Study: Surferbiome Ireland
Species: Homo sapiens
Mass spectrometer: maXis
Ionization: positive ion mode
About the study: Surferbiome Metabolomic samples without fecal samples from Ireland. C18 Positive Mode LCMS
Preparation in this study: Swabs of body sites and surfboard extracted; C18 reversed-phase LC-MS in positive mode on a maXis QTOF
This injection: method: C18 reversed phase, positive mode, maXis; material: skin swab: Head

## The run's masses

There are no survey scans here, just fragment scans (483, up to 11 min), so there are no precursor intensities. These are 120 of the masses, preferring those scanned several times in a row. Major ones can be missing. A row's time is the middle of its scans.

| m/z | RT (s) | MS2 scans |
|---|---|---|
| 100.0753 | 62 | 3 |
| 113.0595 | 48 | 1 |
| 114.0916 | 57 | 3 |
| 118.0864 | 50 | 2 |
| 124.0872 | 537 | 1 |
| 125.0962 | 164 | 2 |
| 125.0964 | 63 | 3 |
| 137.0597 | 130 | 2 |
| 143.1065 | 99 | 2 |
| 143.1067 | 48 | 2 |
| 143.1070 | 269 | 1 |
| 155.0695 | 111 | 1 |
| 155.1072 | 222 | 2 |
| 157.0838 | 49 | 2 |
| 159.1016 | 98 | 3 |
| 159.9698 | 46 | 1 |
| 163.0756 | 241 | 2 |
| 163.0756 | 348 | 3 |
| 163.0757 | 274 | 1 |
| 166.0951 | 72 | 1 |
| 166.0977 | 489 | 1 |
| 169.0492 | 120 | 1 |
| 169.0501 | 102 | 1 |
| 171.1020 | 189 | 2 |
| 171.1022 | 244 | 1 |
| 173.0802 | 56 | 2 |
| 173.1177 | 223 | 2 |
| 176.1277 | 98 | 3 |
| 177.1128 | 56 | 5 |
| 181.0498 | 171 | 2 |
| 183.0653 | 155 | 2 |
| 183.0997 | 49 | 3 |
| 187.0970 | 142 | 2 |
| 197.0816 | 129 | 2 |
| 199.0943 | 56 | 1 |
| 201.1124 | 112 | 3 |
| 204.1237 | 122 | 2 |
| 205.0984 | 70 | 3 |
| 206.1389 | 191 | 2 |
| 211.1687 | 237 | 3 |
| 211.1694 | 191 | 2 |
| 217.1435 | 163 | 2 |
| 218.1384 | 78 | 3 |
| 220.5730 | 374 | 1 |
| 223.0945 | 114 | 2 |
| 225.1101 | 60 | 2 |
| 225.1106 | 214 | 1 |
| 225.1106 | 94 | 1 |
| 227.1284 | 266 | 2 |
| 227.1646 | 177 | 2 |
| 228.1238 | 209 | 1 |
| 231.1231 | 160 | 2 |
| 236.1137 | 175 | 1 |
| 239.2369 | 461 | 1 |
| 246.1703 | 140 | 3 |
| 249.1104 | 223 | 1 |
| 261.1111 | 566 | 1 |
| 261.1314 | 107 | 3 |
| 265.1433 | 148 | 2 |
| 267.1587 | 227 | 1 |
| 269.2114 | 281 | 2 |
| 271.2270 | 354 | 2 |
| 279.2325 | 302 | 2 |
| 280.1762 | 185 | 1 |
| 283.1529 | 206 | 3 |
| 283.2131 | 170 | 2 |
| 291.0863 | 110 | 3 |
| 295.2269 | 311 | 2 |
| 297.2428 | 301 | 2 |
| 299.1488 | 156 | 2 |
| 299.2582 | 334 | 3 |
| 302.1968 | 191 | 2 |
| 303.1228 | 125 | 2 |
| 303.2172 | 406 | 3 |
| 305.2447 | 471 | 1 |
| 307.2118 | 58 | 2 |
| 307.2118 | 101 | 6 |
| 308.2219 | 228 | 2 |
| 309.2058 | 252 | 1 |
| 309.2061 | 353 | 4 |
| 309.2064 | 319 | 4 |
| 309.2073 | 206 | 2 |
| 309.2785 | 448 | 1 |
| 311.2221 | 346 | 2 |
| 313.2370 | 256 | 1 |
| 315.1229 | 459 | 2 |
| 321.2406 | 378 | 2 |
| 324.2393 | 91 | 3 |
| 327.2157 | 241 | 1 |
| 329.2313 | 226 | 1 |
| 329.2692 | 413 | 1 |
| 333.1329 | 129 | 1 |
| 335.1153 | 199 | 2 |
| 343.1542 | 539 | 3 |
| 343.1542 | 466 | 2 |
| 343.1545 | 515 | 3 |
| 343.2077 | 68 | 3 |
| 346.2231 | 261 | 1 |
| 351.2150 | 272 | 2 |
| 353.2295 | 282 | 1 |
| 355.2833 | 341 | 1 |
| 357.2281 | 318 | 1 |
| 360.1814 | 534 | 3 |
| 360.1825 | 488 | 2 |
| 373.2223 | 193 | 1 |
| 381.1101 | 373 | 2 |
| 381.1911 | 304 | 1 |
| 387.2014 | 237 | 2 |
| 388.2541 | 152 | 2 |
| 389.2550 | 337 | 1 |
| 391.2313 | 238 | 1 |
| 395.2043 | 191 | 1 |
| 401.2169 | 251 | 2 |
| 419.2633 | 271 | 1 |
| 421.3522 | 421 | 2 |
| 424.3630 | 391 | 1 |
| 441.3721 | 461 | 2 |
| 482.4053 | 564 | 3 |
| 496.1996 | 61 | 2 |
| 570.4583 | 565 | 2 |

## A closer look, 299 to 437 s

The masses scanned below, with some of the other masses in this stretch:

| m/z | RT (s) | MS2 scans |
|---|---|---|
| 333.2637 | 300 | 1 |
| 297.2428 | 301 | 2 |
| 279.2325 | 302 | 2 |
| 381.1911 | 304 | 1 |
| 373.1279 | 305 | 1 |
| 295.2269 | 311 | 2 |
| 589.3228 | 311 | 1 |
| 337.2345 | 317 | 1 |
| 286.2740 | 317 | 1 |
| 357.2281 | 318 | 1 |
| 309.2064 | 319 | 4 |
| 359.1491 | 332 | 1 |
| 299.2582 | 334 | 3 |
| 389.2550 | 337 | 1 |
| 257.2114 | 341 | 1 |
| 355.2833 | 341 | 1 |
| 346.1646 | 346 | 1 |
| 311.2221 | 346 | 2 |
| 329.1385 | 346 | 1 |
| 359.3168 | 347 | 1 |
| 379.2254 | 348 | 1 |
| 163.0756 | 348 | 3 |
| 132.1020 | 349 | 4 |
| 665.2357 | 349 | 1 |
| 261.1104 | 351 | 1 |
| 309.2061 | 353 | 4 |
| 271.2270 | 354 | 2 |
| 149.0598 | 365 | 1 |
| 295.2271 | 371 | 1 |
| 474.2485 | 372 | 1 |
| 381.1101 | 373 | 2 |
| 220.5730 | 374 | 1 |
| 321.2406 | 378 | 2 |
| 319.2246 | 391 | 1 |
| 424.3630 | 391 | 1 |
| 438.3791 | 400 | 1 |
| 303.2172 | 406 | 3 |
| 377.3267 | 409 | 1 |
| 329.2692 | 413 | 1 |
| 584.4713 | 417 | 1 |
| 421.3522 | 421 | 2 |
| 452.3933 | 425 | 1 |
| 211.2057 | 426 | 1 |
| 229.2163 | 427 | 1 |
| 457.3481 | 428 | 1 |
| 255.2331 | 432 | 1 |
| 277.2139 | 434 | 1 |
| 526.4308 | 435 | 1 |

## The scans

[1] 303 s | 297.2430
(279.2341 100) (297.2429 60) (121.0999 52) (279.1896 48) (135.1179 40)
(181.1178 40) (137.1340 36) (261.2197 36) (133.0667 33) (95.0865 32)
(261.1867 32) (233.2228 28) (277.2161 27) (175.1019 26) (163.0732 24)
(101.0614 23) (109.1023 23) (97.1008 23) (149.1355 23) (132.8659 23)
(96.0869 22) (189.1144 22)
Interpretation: Composition C18H33O3+; not identified further. This scan alone may not settle the call. Much of the strong signal is not assigned to this ion.

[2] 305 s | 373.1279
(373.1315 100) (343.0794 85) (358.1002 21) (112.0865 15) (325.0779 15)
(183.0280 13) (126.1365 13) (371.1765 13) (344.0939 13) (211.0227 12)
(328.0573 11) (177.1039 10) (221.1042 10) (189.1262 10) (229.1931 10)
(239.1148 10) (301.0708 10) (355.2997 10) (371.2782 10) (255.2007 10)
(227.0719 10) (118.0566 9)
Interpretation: Small ions: 112.0865 C5H10N3+.

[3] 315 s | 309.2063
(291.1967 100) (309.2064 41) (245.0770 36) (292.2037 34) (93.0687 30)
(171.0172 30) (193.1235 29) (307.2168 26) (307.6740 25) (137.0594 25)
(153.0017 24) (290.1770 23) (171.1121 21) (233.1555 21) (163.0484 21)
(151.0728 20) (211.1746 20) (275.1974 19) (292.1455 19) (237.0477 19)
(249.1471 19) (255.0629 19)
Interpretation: Composition C18H29O4+; not identified further. Much of the strong signal is not assigned to this ion.

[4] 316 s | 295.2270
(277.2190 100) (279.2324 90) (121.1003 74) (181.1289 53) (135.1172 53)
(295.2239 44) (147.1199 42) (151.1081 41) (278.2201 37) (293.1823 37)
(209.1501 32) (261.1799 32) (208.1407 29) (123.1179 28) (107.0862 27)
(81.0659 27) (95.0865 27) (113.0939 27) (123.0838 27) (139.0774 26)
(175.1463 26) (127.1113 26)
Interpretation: Composition C18H31O3+; not identified further. Much of the strong signal is not assigned to this ion.

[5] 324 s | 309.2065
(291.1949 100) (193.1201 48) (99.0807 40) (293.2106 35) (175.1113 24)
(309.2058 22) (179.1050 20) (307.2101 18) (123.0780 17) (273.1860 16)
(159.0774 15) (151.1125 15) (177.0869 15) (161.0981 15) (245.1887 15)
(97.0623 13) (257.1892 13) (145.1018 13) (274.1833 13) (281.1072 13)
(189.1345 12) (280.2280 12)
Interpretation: Tentatively the lipid FA 18:4;O2 (C18H28O4, [M+H]+).

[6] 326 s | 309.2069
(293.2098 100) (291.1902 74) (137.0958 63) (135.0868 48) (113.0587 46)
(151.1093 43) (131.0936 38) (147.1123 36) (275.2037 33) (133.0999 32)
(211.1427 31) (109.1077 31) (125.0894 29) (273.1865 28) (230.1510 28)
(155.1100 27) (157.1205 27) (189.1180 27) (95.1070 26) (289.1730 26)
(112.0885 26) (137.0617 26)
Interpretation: Composition C18H29O4+; not identified further. Much of the strong signal is not assigned to this ion.

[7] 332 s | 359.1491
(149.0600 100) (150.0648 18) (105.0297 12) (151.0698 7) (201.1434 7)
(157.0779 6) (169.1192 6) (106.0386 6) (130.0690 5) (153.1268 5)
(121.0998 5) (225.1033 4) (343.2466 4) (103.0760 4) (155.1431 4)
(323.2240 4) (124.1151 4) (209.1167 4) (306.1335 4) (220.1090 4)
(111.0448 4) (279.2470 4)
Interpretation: Ion C20H23O6+, likely [M+H]+ of C20H22O6; structure open. Confidence 0.93.
Chance of each structure for C20H22O6 [M+H]+:
- 0.40 Triethylene glycol dibenzoate, O=C(OCCOCCOCCOC(=O)c1ccccc1)c1ccccc1
- 0.60 something else
Assigned peaks:
- 103.0760: C5H11O2+
- 111.0448: C6H7O2+
- 149.0600: C9H9O2+
- 153.1268: C10H17O+
- 209.1167: C12H17O3+

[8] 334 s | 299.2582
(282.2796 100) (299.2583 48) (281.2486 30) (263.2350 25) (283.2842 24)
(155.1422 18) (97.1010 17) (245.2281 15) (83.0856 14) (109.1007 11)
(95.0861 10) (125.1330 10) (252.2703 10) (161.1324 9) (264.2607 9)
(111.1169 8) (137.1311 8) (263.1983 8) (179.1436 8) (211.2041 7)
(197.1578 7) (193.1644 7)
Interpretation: Composition C18H35O3+; not identified further.

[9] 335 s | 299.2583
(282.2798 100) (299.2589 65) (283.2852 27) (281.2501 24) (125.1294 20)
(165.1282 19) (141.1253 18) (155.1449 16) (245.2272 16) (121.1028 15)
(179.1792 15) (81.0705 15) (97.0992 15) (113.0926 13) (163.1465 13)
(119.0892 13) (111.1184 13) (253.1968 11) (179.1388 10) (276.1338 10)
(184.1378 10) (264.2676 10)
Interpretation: Ion formula probably C18H35O3+. Much of the strong signal is not assigned to this ion.

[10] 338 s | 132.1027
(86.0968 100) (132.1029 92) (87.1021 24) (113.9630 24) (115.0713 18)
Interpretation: [M+H]+ of C6H13NO2; a weak lead is Leucine, CC(C)CC(N)C(=O)O or something close to it. Confidence 0.61.
Assigned peaks:
- 86.0968: C5H12N+ loss of CH2O2
- 132.1029: C6H14NO2+ precursor

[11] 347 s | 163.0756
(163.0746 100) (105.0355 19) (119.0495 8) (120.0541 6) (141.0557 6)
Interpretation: Ion C10H11O2+, likely [M+H]+ of C10H10O2; structure open.

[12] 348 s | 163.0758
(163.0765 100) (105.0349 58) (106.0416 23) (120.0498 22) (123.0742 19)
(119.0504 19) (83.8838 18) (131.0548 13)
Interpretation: Composition C10H11O2+; not identified further. This scan alone may not settle the call.

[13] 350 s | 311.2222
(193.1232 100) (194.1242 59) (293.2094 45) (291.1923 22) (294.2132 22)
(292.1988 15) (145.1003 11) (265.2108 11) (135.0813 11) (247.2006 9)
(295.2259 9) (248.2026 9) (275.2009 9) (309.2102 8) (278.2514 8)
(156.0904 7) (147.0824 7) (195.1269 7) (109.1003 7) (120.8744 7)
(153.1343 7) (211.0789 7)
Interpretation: Ion C18H31O4+, likely [M+H]+ of C18H30O4; structure open. Confidence 0.77.
Assigned peaks:
- 109.1003: C8H13+
- 135.0813: C9H11O+
- 145.1003: C11H13+
- 193.1232: C12H17O2+
- 275.2009: C18H27O2+ loss of 2 H2O
- 293.2094: C18H29O3+ loss of H2O

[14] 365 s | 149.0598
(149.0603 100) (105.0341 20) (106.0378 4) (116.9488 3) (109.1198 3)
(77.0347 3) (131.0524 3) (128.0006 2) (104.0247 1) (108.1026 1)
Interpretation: Ion C9H9O2+, likely [M+H]+ of C9H8O2; structure open. Confidence 0.97.
Chance of each structure for C9H8O2 [M+H]+:
- 0.29 Cinnamic acid, O=C(O)C=Cc1ccccc1
- 0.06 2,4-benzodioxepine, C1=c2ccccc2=COCO1
- 0.65 something else
Assigned peaks:
- 105.0341: C7H5O+ loss of C2H4O
- 149.0603: C9H9O2+ precursor

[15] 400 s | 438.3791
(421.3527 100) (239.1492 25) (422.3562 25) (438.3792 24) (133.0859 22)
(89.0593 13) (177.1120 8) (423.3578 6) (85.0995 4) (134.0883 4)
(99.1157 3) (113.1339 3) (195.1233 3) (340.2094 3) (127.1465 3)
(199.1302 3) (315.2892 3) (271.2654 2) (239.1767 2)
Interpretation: Ion C23H52NO6+, likely [M+NH4]+ of C23H48O6; structure open. Confidence 0.96.
Chance of each structure for C23H48O6 [M+NH4]+:
- 0.37 2-[2-[2-[2-(2-tridecoxyethoxy)ethoxy]ethoxy]ethoxy]ethanol, CCCCCCCCCCCCCOCCOCCOCCOCCOCCO
- 0.03 CCCCCCCCCCC(C)COCCOCCOCCOCCOCCO (in silico)
- 0.60 something else
Assigned peaks:
- 239.1492: C10H23O6+
- 421.3527: C23H49O6+ loss of NH3
- 438.3792: C23H52NO6+ precursor

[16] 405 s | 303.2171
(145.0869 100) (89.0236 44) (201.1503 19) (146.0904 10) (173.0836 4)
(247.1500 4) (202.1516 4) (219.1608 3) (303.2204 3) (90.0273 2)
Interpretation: Ion formula probably C16H31O5+. This scan alone may not settle the call. Confidence 0.79.
Assigned peaks:
- 89.0236: C3H5O3+
- 145.0869: C7H13O3+

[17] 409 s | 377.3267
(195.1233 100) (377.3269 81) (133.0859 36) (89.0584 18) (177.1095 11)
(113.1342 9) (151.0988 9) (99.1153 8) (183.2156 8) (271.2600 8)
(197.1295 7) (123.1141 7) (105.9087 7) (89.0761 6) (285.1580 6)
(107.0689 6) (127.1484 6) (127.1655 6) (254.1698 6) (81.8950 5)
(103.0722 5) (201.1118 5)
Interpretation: Ion C21H45O5+, likely [M+H]+ of C21H44O5; structure open. Confidence 0.91. Likely class: Organooxygen compounds.
Chance of each structure for C21H44O5 [M+H]+:
- 0.38 2-[2-[2-(2-tridecoxyethoxy)ethoxy]ethoxy]ethanol, CCCCCCCCCCCCCOCCOCCOCCOCCO
- 0.06 2-[2-[2-(2-tridecan-6-yloxyethoxy)ethoxy]ethoxy]ethanol, CCCCCCCC(CCCCC)OCCOCCOCCOCCO
- 0.06 2-[2-[2-(2-tridecan-5-yloxyethoxy)ethoxy]ethoxy]ethanol, CCCCCCCCC(CCCC)OCCOCCOCCOCCO
- 0.05 1-[2-[2-[2-(2-hexoxyethoxy)ethoxy]ethoxy]ethoxy]heptane, CCCCCCCOCCOCCOCCOCCOCCCCCC
- 0.05 2-[2-[2-(2-tridecan-7-yloxyethoxy)ethoxy]ethoxy]ethanol, CCCCCCC(CCCCCC)OCCOCCOCCOCCO
- 0.40 something else
Assigned peaks:
- 127.1484: C9H19+
- 195.1233: C8H19O5+
- 377.3269: C21H45O5+ precursor

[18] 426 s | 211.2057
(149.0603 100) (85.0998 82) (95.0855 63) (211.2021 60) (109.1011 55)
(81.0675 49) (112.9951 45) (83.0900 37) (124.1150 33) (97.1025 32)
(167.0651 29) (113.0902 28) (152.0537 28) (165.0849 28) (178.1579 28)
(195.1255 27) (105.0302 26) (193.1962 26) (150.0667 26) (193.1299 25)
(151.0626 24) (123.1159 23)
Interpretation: Small ions: 109.1011 C8H13+, 95.0855 C7H11+.

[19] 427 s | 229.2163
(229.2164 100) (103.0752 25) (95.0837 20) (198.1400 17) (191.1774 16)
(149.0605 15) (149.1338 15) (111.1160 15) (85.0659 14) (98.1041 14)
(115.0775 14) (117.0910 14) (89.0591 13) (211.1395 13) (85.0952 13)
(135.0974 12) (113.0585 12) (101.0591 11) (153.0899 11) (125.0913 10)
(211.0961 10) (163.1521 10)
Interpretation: Ion C14H29O2+, likely [M+H]+ of C14H28O2; structure open.

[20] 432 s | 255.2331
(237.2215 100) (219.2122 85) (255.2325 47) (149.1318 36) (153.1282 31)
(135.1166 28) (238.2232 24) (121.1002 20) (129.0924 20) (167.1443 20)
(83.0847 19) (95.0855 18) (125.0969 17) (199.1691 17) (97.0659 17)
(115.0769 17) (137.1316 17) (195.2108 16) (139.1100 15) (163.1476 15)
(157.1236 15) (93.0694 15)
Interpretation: Composition C16H31O2+; not identified further. Confidence 1.00.
Assigned peaks:
- 83.0847: C6H11+
- 93.0694: C7H9+
- 95.0855: C7H11+
- 121.1002: C9H13+
- 125.0969: C8H13O+
- 135.1166: C10H15+
- 137.1316: C10H17+
- 153.1282: C10H17O+
- 195.2108: C14H27+ loss of C2H4O2
- 199.1691: C12H23O2+ loss of C4H8
- 237.2215: C16H29O+ loss of H2O
- 255.2325: C16H31O2+ precursor

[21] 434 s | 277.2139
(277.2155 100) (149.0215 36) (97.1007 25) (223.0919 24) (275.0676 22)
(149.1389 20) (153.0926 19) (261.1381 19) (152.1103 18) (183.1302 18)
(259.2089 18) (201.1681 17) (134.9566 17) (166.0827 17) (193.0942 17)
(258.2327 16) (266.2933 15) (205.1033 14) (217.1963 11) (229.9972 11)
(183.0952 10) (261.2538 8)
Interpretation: Composition C16H30NaO2+; not identified further. This ion alone may not settle the call. Much of the strong signal is not assigned to this ion.

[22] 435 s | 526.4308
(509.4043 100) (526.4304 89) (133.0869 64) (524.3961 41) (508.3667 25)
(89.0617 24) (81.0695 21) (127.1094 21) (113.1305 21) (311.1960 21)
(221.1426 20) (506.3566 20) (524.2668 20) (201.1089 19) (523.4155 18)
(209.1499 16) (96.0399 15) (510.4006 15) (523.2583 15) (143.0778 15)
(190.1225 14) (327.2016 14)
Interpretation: Precursor loses NH3 to 509.4043. Small ions: 133.0869 C6H13O3+, 81.0695 C6H9+. Often a marker: 133.0869 (polyethylene glycol unit); isomers are possible.

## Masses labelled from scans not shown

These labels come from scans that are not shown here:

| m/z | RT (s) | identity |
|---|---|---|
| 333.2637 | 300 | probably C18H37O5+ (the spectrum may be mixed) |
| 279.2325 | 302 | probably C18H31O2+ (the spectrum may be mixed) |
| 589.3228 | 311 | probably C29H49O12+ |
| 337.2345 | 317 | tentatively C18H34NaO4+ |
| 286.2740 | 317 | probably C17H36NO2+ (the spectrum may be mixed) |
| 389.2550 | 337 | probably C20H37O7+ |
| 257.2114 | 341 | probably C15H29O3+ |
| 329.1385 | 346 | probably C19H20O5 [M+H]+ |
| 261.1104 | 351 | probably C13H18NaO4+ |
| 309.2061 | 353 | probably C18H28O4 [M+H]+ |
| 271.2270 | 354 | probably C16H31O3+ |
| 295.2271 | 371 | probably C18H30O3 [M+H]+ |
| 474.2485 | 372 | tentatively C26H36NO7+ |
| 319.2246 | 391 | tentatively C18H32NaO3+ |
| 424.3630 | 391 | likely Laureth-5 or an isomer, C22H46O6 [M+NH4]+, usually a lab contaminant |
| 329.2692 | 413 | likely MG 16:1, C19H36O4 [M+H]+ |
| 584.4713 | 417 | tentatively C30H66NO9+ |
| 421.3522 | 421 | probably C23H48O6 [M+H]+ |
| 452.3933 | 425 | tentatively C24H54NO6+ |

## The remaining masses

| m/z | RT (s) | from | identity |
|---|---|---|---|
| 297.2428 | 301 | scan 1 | probably C18H33O3+ (the spectrum may be mixed) |
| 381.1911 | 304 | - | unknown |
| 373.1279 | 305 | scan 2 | unknown |
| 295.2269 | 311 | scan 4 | probably C18H31O3+ (the spectrum may be mixed) |
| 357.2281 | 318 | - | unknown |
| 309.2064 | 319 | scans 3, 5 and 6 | tentatively FA 18:4;O2, C18H28O4 [M+H]+ |
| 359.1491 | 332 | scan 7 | probably C20H22O6 [M+H]+ |
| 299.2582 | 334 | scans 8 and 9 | probably C18H35O3+ |
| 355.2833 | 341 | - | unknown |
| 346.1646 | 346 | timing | probably [M+NH4]+ of the molecule that gives 329.1385 (C19H20O5) |
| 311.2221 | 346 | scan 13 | probably C18H30O4 [M+H]+ |
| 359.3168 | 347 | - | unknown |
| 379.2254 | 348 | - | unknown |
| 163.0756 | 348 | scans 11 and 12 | probably C10H10O2 [M+H]+ |
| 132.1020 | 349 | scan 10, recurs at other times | tentatively Leucine or an isomer, C6H13NO2 [M+H]+ (perhaps background, or a peak's tail) |
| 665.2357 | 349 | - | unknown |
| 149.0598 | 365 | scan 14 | probably C9H8O2 [M+H]+ |
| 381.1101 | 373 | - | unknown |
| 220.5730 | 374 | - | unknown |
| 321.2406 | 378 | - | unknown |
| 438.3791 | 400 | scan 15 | probably C23H48O6 [M+NH4]+ |
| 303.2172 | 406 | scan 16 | tentatively C16H31O5+ |
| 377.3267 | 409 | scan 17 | probably C21H44O5 [M+H]+ |
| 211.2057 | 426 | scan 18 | unknown |
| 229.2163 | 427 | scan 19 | probably C14H28O2 [M+H]+ |
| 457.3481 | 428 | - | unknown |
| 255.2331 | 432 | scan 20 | C16H31O2+ |
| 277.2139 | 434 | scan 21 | probably C16H30NaO2+ (the spectrum may be mixed) |
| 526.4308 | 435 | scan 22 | unknown |

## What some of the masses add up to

- At 346 s, 2 masses probably come from one molecule, C19H20O5: 329.1385 [M+H]+ and 346.1646 [M+NH4]+.